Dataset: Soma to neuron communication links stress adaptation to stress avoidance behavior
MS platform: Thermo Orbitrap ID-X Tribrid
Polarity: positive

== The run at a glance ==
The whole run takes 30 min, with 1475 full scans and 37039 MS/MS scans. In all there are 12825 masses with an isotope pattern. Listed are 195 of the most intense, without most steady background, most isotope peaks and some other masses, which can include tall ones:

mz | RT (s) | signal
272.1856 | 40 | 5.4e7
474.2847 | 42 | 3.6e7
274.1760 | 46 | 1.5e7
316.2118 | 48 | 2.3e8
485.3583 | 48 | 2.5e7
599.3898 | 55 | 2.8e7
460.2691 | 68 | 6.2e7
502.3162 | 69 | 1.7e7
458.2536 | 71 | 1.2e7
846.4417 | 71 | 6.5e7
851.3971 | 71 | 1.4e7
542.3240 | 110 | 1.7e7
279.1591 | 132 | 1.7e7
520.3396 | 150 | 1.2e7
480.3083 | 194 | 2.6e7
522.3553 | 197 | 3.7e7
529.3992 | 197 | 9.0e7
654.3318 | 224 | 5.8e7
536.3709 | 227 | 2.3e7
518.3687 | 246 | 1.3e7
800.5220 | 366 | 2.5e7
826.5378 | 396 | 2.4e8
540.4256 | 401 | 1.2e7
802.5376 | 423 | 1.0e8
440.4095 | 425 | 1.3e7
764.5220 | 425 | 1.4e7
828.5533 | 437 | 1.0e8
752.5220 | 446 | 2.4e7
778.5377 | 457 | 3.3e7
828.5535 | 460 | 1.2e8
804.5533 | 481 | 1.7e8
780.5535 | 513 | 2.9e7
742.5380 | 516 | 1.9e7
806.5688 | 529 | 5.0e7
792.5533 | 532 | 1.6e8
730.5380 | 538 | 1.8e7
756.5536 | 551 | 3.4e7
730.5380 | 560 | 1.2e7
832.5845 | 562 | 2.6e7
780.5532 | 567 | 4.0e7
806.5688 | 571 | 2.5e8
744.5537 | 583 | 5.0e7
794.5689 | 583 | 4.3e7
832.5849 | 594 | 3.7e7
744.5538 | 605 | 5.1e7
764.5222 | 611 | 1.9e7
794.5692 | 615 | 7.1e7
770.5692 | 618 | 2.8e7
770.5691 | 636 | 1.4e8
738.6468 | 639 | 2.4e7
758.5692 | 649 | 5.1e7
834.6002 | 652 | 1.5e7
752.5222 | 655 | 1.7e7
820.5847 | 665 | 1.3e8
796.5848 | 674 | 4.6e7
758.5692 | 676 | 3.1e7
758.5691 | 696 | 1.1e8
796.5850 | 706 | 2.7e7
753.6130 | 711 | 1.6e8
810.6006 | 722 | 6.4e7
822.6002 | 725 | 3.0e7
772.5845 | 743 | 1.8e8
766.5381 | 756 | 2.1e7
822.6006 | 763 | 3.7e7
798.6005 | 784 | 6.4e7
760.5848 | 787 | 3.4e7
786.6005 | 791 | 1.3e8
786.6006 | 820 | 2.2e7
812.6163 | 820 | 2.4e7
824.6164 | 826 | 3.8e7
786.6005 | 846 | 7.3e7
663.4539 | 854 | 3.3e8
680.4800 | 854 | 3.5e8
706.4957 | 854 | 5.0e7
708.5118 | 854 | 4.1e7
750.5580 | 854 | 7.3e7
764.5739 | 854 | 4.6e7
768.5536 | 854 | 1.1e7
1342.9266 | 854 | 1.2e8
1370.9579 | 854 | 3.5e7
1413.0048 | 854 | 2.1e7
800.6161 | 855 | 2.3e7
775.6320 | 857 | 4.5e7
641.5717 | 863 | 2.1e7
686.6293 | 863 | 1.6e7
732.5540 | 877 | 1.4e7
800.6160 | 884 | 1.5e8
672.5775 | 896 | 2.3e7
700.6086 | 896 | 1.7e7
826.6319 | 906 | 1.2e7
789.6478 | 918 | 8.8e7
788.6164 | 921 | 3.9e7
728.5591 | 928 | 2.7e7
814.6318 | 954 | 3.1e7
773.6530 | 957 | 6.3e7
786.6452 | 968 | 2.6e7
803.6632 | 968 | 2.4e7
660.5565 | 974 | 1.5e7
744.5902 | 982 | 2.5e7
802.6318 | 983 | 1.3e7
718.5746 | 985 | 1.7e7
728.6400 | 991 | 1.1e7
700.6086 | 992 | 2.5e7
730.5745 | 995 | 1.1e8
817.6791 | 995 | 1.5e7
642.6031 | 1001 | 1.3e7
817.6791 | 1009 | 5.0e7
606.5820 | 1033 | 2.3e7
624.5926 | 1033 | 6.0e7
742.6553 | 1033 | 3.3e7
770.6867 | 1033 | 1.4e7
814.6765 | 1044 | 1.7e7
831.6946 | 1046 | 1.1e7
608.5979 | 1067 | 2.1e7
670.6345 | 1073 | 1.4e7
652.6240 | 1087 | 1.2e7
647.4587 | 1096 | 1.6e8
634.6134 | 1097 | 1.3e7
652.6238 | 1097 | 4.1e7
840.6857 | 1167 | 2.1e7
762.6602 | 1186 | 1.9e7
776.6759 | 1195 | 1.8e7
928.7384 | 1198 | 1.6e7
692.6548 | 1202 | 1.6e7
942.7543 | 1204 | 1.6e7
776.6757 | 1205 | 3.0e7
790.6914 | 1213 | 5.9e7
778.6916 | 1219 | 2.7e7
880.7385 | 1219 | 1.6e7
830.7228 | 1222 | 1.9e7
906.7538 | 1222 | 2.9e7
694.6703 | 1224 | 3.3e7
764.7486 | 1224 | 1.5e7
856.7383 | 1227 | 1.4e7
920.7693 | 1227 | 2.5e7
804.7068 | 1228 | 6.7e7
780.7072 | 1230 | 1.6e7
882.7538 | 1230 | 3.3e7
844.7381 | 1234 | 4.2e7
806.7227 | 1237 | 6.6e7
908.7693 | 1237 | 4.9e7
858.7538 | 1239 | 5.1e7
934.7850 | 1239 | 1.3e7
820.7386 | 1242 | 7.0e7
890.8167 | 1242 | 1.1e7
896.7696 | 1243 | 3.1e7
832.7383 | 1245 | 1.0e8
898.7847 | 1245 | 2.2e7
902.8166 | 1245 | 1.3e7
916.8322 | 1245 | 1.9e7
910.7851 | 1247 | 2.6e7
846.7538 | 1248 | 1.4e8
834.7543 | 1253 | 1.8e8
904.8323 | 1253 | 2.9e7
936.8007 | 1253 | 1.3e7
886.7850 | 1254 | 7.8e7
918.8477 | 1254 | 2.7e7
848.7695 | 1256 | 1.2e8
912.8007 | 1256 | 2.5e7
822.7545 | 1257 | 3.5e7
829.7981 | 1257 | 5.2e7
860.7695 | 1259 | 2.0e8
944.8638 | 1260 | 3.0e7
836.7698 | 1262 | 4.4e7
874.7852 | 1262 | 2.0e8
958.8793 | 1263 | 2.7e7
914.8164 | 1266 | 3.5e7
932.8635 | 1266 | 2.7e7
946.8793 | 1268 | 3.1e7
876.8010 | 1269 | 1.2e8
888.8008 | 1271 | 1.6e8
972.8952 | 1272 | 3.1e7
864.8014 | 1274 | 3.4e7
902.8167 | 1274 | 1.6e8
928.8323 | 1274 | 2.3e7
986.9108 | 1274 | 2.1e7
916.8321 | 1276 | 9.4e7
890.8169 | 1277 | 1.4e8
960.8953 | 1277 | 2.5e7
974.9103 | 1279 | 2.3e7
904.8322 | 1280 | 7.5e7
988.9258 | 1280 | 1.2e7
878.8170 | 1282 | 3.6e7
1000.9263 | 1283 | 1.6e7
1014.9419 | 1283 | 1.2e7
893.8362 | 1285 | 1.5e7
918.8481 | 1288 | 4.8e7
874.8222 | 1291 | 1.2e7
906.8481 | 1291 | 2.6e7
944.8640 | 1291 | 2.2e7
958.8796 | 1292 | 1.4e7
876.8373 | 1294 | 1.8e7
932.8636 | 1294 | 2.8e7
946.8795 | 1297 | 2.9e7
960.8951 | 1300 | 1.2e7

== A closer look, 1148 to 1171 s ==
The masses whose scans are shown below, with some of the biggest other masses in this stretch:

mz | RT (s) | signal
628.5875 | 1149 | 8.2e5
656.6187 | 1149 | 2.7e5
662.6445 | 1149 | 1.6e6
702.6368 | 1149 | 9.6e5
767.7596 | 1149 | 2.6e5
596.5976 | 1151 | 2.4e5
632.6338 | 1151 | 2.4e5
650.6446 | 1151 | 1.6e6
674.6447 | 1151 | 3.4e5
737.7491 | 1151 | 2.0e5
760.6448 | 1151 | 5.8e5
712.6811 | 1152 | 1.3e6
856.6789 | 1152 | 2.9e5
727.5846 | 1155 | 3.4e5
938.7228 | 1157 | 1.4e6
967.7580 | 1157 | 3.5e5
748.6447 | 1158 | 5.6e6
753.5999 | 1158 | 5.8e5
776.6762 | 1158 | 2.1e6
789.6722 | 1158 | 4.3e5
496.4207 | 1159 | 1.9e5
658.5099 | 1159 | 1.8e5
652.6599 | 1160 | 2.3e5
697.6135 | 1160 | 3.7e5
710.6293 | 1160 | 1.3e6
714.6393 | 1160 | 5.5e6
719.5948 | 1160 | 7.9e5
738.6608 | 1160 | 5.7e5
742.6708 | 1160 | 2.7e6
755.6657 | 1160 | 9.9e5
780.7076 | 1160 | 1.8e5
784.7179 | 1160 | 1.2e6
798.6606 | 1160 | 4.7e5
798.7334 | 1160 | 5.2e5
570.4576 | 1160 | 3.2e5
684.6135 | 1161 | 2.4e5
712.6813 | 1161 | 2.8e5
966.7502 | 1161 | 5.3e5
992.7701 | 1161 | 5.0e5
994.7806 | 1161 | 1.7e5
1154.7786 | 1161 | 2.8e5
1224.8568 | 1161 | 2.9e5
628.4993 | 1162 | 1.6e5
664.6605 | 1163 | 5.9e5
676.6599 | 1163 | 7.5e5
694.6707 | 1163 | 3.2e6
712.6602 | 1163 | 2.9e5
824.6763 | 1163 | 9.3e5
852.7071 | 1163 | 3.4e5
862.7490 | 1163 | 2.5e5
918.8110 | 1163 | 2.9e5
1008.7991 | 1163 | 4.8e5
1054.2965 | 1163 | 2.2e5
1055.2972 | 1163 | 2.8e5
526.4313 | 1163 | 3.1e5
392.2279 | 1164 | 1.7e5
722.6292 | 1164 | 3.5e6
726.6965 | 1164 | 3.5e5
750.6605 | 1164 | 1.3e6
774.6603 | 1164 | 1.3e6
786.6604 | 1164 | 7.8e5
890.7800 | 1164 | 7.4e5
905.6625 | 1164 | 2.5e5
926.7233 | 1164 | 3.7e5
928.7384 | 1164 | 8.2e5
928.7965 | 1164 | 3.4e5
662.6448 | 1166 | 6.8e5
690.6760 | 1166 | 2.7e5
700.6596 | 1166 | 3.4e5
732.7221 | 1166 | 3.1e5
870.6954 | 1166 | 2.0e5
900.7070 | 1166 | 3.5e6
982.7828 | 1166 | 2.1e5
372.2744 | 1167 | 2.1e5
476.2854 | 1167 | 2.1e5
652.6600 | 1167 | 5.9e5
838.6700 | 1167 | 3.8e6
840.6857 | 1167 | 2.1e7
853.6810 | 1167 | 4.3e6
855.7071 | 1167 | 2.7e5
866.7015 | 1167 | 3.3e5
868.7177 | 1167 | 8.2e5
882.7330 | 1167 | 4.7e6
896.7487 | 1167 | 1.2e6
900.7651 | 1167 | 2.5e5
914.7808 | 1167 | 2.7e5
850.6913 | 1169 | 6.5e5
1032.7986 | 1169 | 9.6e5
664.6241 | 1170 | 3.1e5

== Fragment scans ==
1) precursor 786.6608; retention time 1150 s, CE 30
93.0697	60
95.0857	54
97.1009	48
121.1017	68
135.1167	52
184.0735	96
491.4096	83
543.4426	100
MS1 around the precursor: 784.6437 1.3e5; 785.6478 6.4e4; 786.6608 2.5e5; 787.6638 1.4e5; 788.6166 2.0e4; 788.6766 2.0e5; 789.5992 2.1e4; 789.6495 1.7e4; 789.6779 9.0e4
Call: Lipid: TG 46:5 (C49H84O6, [M+NH4]+).
Annotated peaks:
  93.0697: C7H9+
  95.0857: C7H11+
  97.1009: C7H13+
  121.1017: C9H13+
  135.1167: C10H15+
  491.4096: C31H55O4+

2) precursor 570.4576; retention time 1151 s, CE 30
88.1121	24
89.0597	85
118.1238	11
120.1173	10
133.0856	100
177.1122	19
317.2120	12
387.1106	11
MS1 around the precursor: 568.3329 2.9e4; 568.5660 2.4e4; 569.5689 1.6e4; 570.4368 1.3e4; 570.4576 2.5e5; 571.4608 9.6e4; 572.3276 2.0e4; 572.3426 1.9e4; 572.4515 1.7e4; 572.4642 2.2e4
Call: The ion is C29H64NO9+. Class: Organooxygen compounds.
Annotated peaks:
  89.0597: C4H9O2+
  133.0856: C6H13O3+
  177.1122: C8H17O4+

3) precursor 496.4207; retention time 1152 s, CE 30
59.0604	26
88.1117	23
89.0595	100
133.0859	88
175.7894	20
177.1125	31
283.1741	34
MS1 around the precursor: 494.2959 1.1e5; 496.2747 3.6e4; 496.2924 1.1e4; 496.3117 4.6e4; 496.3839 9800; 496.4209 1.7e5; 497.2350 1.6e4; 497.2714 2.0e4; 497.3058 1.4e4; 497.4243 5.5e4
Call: The ion is C26H58NO7+.
Annotated peaks:
  283.1741: C12H27O7+

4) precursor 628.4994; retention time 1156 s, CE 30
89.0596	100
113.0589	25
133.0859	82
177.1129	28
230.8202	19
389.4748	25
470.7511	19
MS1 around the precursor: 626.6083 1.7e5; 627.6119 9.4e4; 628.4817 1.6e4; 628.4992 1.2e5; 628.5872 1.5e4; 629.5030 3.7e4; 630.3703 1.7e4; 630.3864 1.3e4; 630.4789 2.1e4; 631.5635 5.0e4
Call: Tentatively CCCCCCCCCCCCCCOCCOCCOCCOCCOCCOCCOCCOCCOCCO or a related isomer (C32H66O10, [M+NH4]+). Class: Organooxygen compounds.
Annotated peaks:
  89.0596: C4H9O2+
  113.0589: C6H9O2+
  133.0859: C6H13O3+

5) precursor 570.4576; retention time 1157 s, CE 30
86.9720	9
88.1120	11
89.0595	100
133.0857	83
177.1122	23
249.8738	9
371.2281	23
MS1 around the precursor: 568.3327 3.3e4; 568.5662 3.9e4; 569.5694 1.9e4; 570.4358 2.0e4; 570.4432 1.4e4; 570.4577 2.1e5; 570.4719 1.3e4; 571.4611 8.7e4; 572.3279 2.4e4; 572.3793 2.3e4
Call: C29H64NO9+; most likely C29H60O9 as [M+NH4]+. No structure assigned. Class: Organooxygen compounds.
Annotated peaks:
  89.0595: C4H9O2+
  133.0857: C6H13O3+
  177.1122: C8H17O4+
Chance of each structure for C29H60O9 [M+NH4]+:
  CCCCCCCCCCCC(C)OCCOCCOCCOCCOCCOCCOCCOCCO, p=0.26
  CCCCCCCCCCCCCOCCOCCOCCOCCOCCOCCOCCOCCO, p=0.14
  CCCCCCCCCCC(CC)OCCOCCOCCOCCOCCOCCOCCOCCO (in silico), p=0.04
  CCCCCCC(CCCCCC)OCCOCCOCCOCCOCCOCCOCCOCCO (in silico), p=0.03
  none of these, p=0.53

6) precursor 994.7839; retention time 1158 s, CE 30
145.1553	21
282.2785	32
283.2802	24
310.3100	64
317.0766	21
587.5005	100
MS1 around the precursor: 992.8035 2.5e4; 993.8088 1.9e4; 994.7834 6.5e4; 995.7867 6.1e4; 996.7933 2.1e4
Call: Ion formula probably C58H109NO9P+. This scan alone may not settle the call.

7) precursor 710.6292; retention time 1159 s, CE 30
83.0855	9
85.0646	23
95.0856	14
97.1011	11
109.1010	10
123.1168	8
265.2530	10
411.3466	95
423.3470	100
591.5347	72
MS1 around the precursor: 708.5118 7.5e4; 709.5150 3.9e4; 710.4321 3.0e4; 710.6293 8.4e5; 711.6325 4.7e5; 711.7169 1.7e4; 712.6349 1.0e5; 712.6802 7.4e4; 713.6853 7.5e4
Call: C43H84NO6+; most likely C43H80O6 as [M+NH4]+. No structure assigned. Class: Glycerolipids.
Annotated peaks:
  83.0855: C6H11+
  85.0646: C5H9O+
  95.0856: C7H11+
  97.1011: C7H13+
  109.1010: C8H13+
  123.1168: C9H15+
  265.2530: C18H33O+
  411.3466: C25H47O4+
  423.3470: C26H47O4+
  591.5347: C38H71O4+

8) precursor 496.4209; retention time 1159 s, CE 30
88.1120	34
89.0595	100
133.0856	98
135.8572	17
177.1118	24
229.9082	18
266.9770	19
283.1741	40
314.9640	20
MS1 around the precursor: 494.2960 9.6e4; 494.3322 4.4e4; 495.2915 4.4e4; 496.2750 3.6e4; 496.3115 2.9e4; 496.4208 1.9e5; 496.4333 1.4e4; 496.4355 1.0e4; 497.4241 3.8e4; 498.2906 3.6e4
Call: The ion is C26H58NO7+.
Annotated peaks:
  283.1741: C12H27O7+

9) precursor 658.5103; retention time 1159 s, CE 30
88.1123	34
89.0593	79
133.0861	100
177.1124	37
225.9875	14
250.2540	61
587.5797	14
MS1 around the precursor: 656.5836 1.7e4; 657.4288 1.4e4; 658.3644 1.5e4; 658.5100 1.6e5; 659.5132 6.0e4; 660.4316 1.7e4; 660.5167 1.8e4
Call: The ion is C33H72NO11+. Class: Organooxygen compounds. This scan alone may not settle the call.
Annotated peaks:
  89.0593: C4H9O2+
  133.0861: C6H13O3+
  177.1124: C8H17O4+

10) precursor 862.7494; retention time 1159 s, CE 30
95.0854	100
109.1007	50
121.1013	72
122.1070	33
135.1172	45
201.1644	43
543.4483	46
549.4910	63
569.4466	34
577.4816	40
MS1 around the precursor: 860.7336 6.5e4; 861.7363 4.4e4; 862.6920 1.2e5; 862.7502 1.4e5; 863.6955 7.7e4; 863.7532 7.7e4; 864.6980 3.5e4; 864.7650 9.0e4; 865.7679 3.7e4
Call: Ion formula probably C53H100NO7+. This scan alone may not settle the call.
Annotated peaks:
  95.0854: C7H11+
  109.1007: C8H13+
  121.1013: C9H13+
  135.1172: C10H15+
  201.1644: C15H21+
  577.4816: C36H65O5+

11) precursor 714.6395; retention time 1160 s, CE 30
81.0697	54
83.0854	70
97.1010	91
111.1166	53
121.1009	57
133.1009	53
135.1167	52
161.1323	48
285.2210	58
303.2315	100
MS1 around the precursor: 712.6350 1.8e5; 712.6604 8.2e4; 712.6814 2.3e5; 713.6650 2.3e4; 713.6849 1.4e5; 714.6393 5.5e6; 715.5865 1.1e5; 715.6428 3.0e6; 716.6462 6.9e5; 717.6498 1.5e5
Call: Ion formula probably C46H84NO4+.
Annotated peaks:
  81.0697: C6H9+
  83.0854: C6H11+
  97.1010: C7H13+
  111.1166: C8H15+
  121.1009: C9H13+
  133.1009: C10H13+
  135.1167: C10H15+
  161.1323: C12H17+
  285.2210: C20H29O+
  303.2315: C20H31O2+

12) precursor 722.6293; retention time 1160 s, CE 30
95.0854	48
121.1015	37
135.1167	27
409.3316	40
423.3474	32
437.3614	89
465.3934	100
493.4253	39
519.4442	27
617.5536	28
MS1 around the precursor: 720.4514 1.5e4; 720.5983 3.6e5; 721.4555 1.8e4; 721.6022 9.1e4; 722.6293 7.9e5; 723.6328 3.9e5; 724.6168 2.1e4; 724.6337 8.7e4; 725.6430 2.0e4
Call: The ion is C44H84NO6+. Class: Glycerolipids.
Annotated peaks:
  95.0854: C7H11+
  121.1015: C9H13+
  135.1167: C10H15+
  409.3316: C25H45O4+
  423.3474: C26H47O4+
  437.3614: C27H49O4+
  465.3934: C29H53O4+
  493.4253: C31H57O4+
  617.5536: C43H71NO+•

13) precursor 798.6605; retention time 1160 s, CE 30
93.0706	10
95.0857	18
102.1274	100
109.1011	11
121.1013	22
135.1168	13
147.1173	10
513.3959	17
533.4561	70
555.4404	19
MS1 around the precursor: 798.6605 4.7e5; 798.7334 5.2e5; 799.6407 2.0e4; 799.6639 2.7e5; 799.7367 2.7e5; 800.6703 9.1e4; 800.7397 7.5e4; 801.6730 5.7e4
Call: The ion is C50H88NO6+. Class: Glycerolipids.
Annotated peaks:
  93.0706: C7H9+
  95.0857: C7H11+
  109.1011: C8H13+
  121.1013: C9H13+
  135.1168: C10H15+
  147.1173: C11H15+
  533.4561: C34H61O4+
  555.4404: C36H59O4+

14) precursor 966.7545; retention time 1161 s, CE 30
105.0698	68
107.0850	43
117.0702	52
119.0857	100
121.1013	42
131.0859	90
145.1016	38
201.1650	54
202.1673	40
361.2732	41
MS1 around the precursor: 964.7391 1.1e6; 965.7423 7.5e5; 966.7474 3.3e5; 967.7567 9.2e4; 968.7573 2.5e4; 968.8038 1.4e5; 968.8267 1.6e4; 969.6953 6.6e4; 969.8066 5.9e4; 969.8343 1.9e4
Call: The ion is C63H100NO6+. Class: Glycerolipids.
Annotated peaks:
  105.0698: C8H9+
  107.0850: C8H11+
  117.0702: C9H9+
  119.0857: C9H11+
  121.1013: C9H13+
  131.0859: C10H11+
  145.1016: C11H13+
  361.2732: C23H37O3+

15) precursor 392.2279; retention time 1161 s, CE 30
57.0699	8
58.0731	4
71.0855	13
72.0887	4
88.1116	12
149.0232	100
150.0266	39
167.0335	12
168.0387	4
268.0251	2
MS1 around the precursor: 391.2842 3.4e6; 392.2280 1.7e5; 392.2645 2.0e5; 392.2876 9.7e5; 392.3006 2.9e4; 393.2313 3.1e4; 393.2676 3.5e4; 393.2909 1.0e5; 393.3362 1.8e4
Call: Ion formula probably C18H34NO8+. Another ion of the same compound would help confirm this. The spectrum may be mixed.
Annotated peaks:
  57.0699: C4H9+
  71.0855: C5H11+
  88.1116: C5H14N+
  149.0232: C8H5O3+
  167.0335: C8H7O4+

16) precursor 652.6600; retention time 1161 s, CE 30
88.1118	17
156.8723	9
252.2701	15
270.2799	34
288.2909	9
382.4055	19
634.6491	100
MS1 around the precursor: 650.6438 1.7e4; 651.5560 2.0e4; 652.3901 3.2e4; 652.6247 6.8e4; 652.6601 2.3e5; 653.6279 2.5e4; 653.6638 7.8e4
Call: C42H86NO3+; most likely C42H85NO3 as [M+H]+. No structure assigned. Class: Sphingolipids.
Annotated peaks:
  88.1118: C5H14N+
  634.6491: C42H84NO2+

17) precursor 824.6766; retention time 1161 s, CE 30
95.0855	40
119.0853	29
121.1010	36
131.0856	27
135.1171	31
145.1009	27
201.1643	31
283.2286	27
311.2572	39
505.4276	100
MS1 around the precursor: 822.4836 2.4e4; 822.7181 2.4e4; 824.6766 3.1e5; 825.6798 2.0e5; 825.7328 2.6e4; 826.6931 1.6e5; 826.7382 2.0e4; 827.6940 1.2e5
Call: The ion is C52H90NO6+. Class: Glycerolipids.
Annotated peaks:
  95.0855: C7H11+
  119.0853: C9H11+
  121.1010: C9H13+
  131.0856: C10H11+
  135.1171: C10H15+
  145.1009: C11H13+
  201.1643: C15H21+
  283.2286: C20H29N+•
  311.2572: C19H35O3+
  505.4276: C35H55NO+•

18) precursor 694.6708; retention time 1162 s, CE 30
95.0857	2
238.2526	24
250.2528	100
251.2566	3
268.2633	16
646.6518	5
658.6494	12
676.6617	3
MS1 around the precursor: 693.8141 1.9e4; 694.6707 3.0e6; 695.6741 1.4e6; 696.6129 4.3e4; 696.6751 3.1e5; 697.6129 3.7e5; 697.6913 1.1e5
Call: The ion is C44H88NO4+. Class: Sphingolipids.
Annotated peaks:
  238.2526: C16H32N+
  250.2528: C17H32N+
  268.2633: C17H34NO+
  658.6494: C44H84NO2+

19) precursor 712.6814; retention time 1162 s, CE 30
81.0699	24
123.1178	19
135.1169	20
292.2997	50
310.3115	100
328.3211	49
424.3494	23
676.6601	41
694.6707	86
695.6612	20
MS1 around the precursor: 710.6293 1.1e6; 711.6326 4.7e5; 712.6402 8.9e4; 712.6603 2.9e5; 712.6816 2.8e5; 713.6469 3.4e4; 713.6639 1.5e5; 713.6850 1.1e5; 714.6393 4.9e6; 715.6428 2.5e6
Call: The ion is C44H90NO5+. Class: Sphingolipids. The spectrum may be mixed.
Annotated peaks:
  81.0699: C6H9+
  135.1169: C10H15+
  292.2997: C20H38N+
  328.3211: C20H42NO2+
  676.6601: C44H86NO3+
  694.6707: C44H88NO4+

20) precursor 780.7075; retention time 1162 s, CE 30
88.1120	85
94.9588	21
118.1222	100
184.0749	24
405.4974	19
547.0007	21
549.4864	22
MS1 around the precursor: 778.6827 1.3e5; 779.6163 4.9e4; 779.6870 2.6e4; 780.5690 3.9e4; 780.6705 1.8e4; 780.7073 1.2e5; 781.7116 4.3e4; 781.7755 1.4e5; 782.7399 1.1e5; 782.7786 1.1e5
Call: Ion formula probably C48H94NO6+. This scan alone may not settle the call.
Annotated peaks:
  184.0749: C12H10NO+
  549.4864: C35H65O4+

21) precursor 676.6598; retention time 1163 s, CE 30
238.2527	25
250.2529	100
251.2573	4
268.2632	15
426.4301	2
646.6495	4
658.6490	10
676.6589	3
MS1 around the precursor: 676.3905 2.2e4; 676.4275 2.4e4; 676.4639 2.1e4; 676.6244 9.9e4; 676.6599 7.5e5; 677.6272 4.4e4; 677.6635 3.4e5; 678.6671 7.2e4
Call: The ion is C44H86NO3+. Class: Sphingolipids.
Annotated peaks:
  238.2527: C16H32N+
  250.2529: C17H32N+
  268.2632: C17H34NO+
  646.6495: C43H84NO2+
  658.6490: C44H84NO2+
  676.6589: precursor

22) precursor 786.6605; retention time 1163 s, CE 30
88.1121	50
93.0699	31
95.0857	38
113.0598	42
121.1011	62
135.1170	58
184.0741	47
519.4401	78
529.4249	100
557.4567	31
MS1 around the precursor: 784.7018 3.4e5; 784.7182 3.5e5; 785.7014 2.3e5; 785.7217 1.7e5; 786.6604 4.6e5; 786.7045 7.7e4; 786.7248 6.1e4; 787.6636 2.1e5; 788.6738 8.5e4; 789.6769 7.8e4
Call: Precursor ion composition C49H88NO6+; no structure assigned.
Annotated peaks:
  88.1121: C5H14N+
  93.0699: C7H9+
  95.0857: C7H11+
  113.0598: C6H9O2+
  121.1011: C9H13+
  135.1170: C10H15+
  519.4401: C33H59O4+
  529.4249: C34H57O4+
  557.4567: C36H61O4+

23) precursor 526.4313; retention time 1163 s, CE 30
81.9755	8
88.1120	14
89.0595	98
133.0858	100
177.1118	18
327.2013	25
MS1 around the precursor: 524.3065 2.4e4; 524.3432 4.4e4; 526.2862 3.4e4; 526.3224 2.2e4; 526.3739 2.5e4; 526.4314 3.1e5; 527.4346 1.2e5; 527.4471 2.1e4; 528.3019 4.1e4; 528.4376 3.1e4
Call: C27H60NO8+; most likely C27H56O8 as [M+NH4]+. No structure assigned. Class: Organooxygen compounds.
Annotated peaks:
  327.2013: C14H31O8+
Chance of each structure for C27H56O8 [M+NH4]+:
  CCCCCCCCCCCCCOCCOCCOCCOCCOCCOCCOCCO, p=0.19
  CCCCCCCCCCCC(C)OCCOCCOCCOCCOCCOCCOCCO (in silico), p=0.10
  none of these, p=0.71

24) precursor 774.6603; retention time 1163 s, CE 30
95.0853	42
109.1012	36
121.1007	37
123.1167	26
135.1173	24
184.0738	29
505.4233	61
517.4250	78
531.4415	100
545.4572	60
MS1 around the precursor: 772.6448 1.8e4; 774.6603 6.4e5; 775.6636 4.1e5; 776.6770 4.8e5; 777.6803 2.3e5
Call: triacylglycerol; TG 45:4; C48H84O6; [M+NH4]+.
Annotated peaks:
  95.0853: C7H11+
  109.1012: C8H13+
  121.1007: C9H13+
  123.1167: C9H15+
  135.1173: C10H15+
  505.4233: C32H57O4+
  517.4250: C33H57O4+
  531.4415: C34H59O4+
  545.4572: C35H61O4+

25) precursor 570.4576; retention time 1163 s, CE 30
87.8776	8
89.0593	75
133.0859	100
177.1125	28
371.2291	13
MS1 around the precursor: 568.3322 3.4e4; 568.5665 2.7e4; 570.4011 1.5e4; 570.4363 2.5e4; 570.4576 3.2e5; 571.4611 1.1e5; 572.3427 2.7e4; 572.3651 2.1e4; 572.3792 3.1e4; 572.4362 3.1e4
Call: C29H64NO9+; most likely C29H60O9 as [M+NH4]+. No structure assigned. Class: Organooxygen compounds.
Annotated peaks:
  89.0593: C4H9O2+
  133.0859: C6H13O3+
  177.1125: C8H17O4+
Chance of each structure for C29H60O9 [M+NH4]+:
  CCCCCCCCCCCC(C)OCCOCCOCCOCCOCCOCCOCCOCCO, p=0.26
  CCCCCCCCCCCCCOCCOCCOCCOCCOCCOCCOCCOCCO, p=0.14
  CCCCCCCCCCC(CC)OCCOCCOCCOCCOCCOCCOCCOCCO (in silico), p=0.04
  CCCCCCC(CCCCCC)OCCOCCOCCOCCOCCOCCOCCOCCO (in silico), p=0.03
  none of these, p=0.53

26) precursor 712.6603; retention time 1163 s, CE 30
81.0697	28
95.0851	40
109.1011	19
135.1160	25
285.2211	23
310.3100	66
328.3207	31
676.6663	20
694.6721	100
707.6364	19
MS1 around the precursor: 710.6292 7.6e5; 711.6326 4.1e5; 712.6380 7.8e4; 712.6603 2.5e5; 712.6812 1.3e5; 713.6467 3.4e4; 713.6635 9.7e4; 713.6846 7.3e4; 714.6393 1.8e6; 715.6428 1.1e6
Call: Fragments with one fitting formula: 109.1011 C8H13+, 95.0851 C7H11+, 81.0697 C6H9+.

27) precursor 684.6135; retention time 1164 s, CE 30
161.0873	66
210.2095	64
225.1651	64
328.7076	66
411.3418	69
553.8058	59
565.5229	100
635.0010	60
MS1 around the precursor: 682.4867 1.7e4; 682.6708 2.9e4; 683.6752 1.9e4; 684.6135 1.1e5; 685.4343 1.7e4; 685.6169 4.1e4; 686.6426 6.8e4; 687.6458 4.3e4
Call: Ion formula probably C41H82NO6+. Much of the strong signal is not assigned to this ion.

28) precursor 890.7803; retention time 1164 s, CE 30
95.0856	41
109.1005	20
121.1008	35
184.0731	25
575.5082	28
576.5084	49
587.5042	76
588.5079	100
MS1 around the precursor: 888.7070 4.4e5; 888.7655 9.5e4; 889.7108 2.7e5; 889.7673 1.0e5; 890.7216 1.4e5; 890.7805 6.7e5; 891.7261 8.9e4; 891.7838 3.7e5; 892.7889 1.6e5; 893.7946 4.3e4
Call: Ion formula probably C55H104NO7+.
Annotated peaks:
  95.0856: C7H11+
  109.1005: C8H13+
  121.1008: C9H13+
  587.5042: C38H67O4+

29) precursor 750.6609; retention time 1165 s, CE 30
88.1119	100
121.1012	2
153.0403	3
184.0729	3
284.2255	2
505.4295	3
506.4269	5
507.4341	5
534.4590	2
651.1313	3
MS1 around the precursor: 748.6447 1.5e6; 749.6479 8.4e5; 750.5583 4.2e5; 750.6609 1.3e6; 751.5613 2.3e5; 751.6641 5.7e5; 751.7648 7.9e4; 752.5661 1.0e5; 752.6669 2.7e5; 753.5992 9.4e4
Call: Ion formula probably C46H88NO6+. The call may need more than this one scan.

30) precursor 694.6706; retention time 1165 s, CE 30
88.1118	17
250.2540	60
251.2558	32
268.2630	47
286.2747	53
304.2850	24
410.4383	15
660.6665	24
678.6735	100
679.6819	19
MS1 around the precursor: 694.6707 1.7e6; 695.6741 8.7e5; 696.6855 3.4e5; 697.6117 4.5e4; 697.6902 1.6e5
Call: The ion is C44H88NO4+.

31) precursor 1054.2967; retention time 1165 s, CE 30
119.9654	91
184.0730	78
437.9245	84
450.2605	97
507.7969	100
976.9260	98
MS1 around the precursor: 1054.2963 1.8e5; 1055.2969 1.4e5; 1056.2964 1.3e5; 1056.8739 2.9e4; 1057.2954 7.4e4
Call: Likely siloxane background ion. This scan alone may not settle the call.

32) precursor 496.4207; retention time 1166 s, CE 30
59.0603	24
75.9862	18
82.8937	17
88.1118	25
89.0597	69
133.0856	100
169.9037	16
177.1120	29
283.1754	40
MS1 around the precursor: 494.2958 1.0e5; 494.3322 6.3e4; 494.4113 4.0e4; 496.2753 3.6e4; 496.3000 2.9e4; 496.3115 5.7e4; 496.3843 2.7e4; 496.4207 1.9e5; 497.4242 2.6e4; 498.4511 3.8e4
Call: The ion is C26H58NO7+.
Annotated peaks:
  283.1754: C12H27O7+

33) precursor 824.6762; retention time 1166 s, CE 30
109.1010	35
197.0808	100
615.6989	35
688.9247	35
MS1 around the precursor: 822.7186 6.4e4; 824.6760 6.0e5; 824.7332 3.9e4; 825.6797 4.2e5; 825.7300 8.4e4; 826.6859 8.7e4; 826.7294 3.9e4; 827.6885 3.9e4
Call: Ion formula probably C52H90NO6+.
Annotated peaks:
  109.1010: C8H13+
  197.0808: C10H13O4+

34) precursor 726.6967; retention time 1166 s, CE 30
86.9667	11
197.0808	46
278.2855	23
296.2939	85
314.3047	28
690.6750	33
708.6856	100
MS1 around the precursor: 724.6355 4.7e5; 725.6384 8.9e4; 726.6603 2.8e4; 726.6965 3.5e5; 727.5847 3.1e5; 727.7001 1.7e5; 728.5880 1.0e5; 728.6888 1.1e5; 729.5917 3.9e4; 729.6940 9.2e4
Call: C45H92NO5+; most likely C45H91NO5 as [M+H]+. No structure assigned. Class: Sphingolipids.
Annotated peaks:
  296.2939: C19H38NO+
  314.3047: C19H40NO2+
  690.6750: C45H88NO3+
  708.6856: C45H90NO4+

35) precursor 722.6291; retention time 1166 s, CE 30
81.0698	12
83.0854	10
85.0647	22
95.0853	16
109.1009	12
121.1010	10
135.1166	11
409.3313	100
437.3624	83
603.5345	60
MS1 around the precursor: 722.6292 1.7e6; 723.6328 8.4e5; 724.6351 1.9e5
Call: Ion formula probably C44H84NO6+.
Annotated peaks:
  81.0698: C6H9+
  83.0854: C6H11+
  85.0647: C5H9O+
  95.0853: C7H11+
  109.1009: C8H13+
  121.1010: C9H13+
  135.1166: C10H15+
  409.3313: C25H45O4+
  437.3624: C27H49O4+
  603.5345: C39H71O4+

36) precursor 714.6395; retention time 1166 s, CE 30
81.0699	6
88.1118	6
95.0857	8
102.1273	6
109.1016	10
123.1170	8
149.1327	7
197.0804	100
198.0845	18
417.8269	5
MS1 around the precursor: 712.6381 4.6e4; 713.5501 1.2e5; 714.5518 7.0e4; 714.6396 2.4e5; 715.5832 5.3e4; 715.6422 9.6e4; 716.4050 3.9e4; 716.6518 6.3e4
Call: Ion formula probably C46H84NO4+.
Annotated peaks:
  81.0699: C6H9+
  95.0857: C7H11+
  109.1016: C8H13+
  123.1170: C9H15+
  149.1327: C11H17+
  197.0804: C10H13O4+

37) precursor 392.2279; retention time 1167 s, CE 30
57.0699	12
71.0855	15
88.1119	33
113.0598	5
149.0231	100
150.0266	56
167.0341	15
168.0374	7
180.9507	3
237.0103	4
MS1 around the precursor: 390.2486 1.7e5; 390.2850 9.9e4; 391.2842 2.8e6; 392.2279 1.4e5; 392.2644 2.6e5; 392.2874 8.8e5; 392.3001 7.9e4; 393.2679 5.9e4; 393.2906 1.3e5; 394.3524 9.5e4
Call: Ion formula probably C18H34NO8+. The call may need more than this one scan. The spectrum may be mixed.
Annotated peaks:
  57.0699: C4H9+
  71.0855: C5H11+
  88.1119: C5H14N+
  113.0598: C6H9O2+
  149.0231: C8H5O3+
  167.0341: C8H7O4+

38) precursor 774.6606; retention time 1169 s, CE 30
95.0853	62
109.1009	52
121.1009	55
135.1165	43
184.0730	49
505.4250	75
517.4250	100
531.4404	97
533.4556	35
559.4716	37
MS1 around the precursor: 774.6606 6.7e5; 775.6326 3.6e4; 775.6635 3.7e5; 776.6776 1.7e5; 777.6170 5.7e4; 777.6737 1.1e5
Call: Level 4: C48H88NO6+.
Annotated peaks:
  95.0853: C7H11+
  109.1009: C8H13+
  121.1009: C9H13+
  135.1165: C10H15+
  505.4250: C32H57O4+
  517.4250: C33H57O4+
  531.4404: C34H59O4+
  533.4556: C34H61O4+
  559.4716: C36H63O4+

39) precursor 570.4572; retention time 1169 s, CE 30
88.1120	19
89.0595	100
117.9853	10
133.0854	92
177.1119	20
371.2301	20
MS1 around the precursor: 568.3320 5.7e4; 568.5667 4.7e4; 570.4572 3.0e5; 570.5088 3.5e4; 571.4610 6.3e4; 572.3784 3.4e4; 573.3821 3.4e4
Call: C29H64NO9+; most likely C29H60O9 as [M+NH4]+. No structure assigned. Class: Organooxygen compounds.
Annotated peaks:
  89.0595: C4H9O2+
  133.0854: C6H13O3+
  177.1119: C8H17O4+
Chance of each structure for C29H60O9 [M+NH4]+:
  CCCCCCCCCCCC(C)OCCOCCOCCOCCOCCOCCOCCOCCO, p=0.26
  CCCCCCCCCCCCCOCCOCCOCCOCCOCCOCCOCCOCCO, p=0.14
  CCCCCCCCCCC(CC)OCCOCCOCCOCCOCCOCCOCCOCCO (in silico), p=0.04
  CCCCCCC(CCCCCC)OCCOCCOCCOCCOCCOCCOCCOCCO (in silico), p=0.03
  none of these, p=0.53

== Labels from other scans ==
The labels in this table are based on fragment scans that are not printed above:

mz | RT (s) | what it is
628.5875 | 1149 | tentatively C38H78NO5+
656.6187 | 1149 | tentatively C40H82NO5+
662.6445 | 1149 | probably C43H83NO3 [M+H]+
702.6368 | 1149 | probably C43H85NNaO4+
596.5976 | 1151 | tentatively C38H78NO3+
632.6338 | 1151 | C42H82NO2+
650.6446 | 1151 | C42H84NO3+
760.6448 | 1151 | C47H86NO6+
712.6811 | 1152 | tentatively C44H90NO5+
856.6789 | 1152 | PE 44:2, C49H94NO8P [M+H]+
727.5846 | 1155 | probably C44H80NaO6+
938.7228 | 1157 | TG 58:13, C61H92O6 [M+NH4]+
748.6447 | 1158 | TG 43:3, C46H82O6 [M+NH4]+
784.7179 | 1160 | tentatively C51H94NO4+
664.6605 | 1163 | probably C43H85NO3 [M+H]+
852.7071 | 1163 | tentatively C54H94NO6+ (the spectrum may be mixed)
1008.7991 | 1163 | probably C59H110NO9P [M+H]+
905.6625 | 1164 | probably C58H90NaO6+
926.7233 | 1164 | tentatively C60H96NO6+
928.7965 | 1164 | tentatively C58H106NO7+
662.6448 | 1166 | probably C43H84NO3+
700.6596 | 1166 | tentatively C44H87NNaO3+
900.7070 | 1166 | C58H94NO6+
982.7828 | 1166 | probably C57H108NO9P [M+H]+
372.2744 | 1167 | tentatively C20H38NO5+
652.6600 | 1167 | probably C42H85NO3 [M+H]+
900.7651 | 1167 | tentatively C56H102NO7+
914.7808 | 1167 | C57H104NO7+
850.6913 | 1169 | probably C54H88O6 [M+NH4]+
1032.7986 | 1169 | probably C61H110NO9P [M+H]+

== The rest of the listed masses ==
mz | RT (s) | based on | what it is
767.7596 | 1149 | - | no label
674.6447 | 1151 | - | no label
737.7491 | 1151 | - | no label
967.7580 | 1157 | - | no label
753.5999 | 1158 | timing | probably [M+Na]+ of the molecule that gives 748.6447 (TG 43:3)
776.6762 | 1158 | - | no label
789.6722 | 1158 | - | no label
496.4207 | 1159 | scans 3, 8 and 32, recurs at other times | C26H58NO7+ (perhaps background, or a peak's tail)
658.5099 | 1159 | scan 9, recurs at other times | probably C33H72NO11+ (perhaps background, or a peak's tail)
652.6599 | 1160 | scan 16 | probably C42H85NO3 [M+H]+
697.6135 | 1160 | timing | probably [M+H]+ of the molecule that gives 714.6393 (tentatively C46H80O4)
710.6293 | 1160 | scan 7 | probably C43H80O6 [M+NH4]+
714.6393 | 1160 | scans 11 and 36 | tentatively C46H84NO4+, which with 697.6135 and 719.5948 fits [M+NH4]+ of C46H80O4
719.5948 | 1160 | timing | probably [M+Na]+ of the molecule that gives 714.6393 (tentatively C46H80O4)
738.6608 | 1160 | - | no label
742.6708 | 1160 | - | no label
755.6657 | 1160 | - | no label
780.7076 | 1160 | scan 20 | tentatively C48H94NO6+
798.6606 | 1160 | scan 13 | C50H88NO6+
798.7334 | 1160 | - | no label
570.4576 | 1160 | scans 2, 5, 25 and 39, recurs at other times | probably C29H60O9 [M+NH4]+ (perhaps background, or a peak's tail)
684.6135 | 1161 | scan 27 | tentatively C41H82NO6+ (the spectrum may be mixed)
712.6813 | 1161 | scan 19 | C44H90NO5+ (the spectrum may be mixed)
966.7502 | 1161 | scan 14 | C63H100NO6+
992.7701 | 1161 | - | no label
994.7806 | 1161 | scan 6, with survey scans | probably an isotope peak of 992.7701, and not the ion that its scan alone suggests
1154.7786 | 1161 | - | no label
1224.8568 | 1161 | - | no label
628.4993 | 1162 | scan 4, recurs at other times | tentatively CCCCCCCCCCCCCCOCCOCCOCCOCCOCCOCCOCCOCCOCCO or an isomer, C32H66O10 [M+NH4]+, usually a lab contaminant (perhaps background, or a peak's tail)
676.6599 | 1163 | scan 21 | C44H86NO3+
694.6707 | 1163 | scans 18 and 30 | C44H88NO4+
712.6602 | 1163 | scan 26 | no label
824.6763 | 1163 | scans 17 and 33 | C52H90NO6+
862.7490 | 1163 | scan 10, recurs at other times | tentatively C53H100NO7+ (perhaps background, or a peak's tail)
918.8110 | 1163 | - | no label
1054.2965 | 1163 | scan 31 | probably a siloxane background ion
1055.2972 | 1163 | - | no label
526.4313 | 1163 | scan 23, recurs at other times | probably C27H56O8 [M+NH4]+ (perhaps background, or a peak's tail)
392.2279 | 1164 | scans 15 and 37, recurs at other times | tentatively C18H34NO8+ (the spectrum may be mixed) (perhaps background, or a peak's tail)
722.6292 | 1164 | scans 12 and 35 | C44H84NO6+
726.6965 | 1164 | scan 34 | probably C45H91NO5 [M+H]+
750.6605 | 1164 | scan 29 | tentatively C46H88NO6+
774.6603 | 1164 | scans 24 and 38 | TG 45:4, C48H84O6 [M+NH4]+
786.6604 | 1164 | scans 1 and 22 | TG 46:5, C49H84O6 [M+NH4]+
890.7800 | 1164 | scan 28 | tentatively C55H104NO7+
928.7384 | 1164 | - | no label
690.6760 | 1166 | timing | probably [M+H-2H2O]+ of the molecule that gives 726.6965 (C45H91NO5)
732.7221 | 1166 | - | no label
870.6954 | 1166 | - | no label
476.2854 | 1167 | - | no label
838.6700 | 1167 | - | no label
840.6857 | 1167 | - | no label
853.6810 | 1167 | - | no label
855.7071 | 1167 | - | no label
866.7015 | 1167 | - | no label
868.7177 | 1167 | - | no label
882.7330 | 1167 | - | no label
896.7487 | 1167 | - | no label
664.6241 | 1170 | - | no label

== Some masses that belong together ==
- At 1158 s, 2 masses probably come from one molecule, TG 43:3 (C46H82O6): 748.6447 [M+NH4]+ and 753.5999 [M+Na]+.
- At 1160 s, 3 masses probably come from one molecule, C46H80O4: 714.6393 [M+NH4]+, 697.6135 [M+H]+ and 719.5948 [M+Na]+.
- At 1164 s, 2 masses probably come from one molecule, C45H91NO5: 726.6965 [M+H]+ and 690.6760 [M+H-2H2O]+.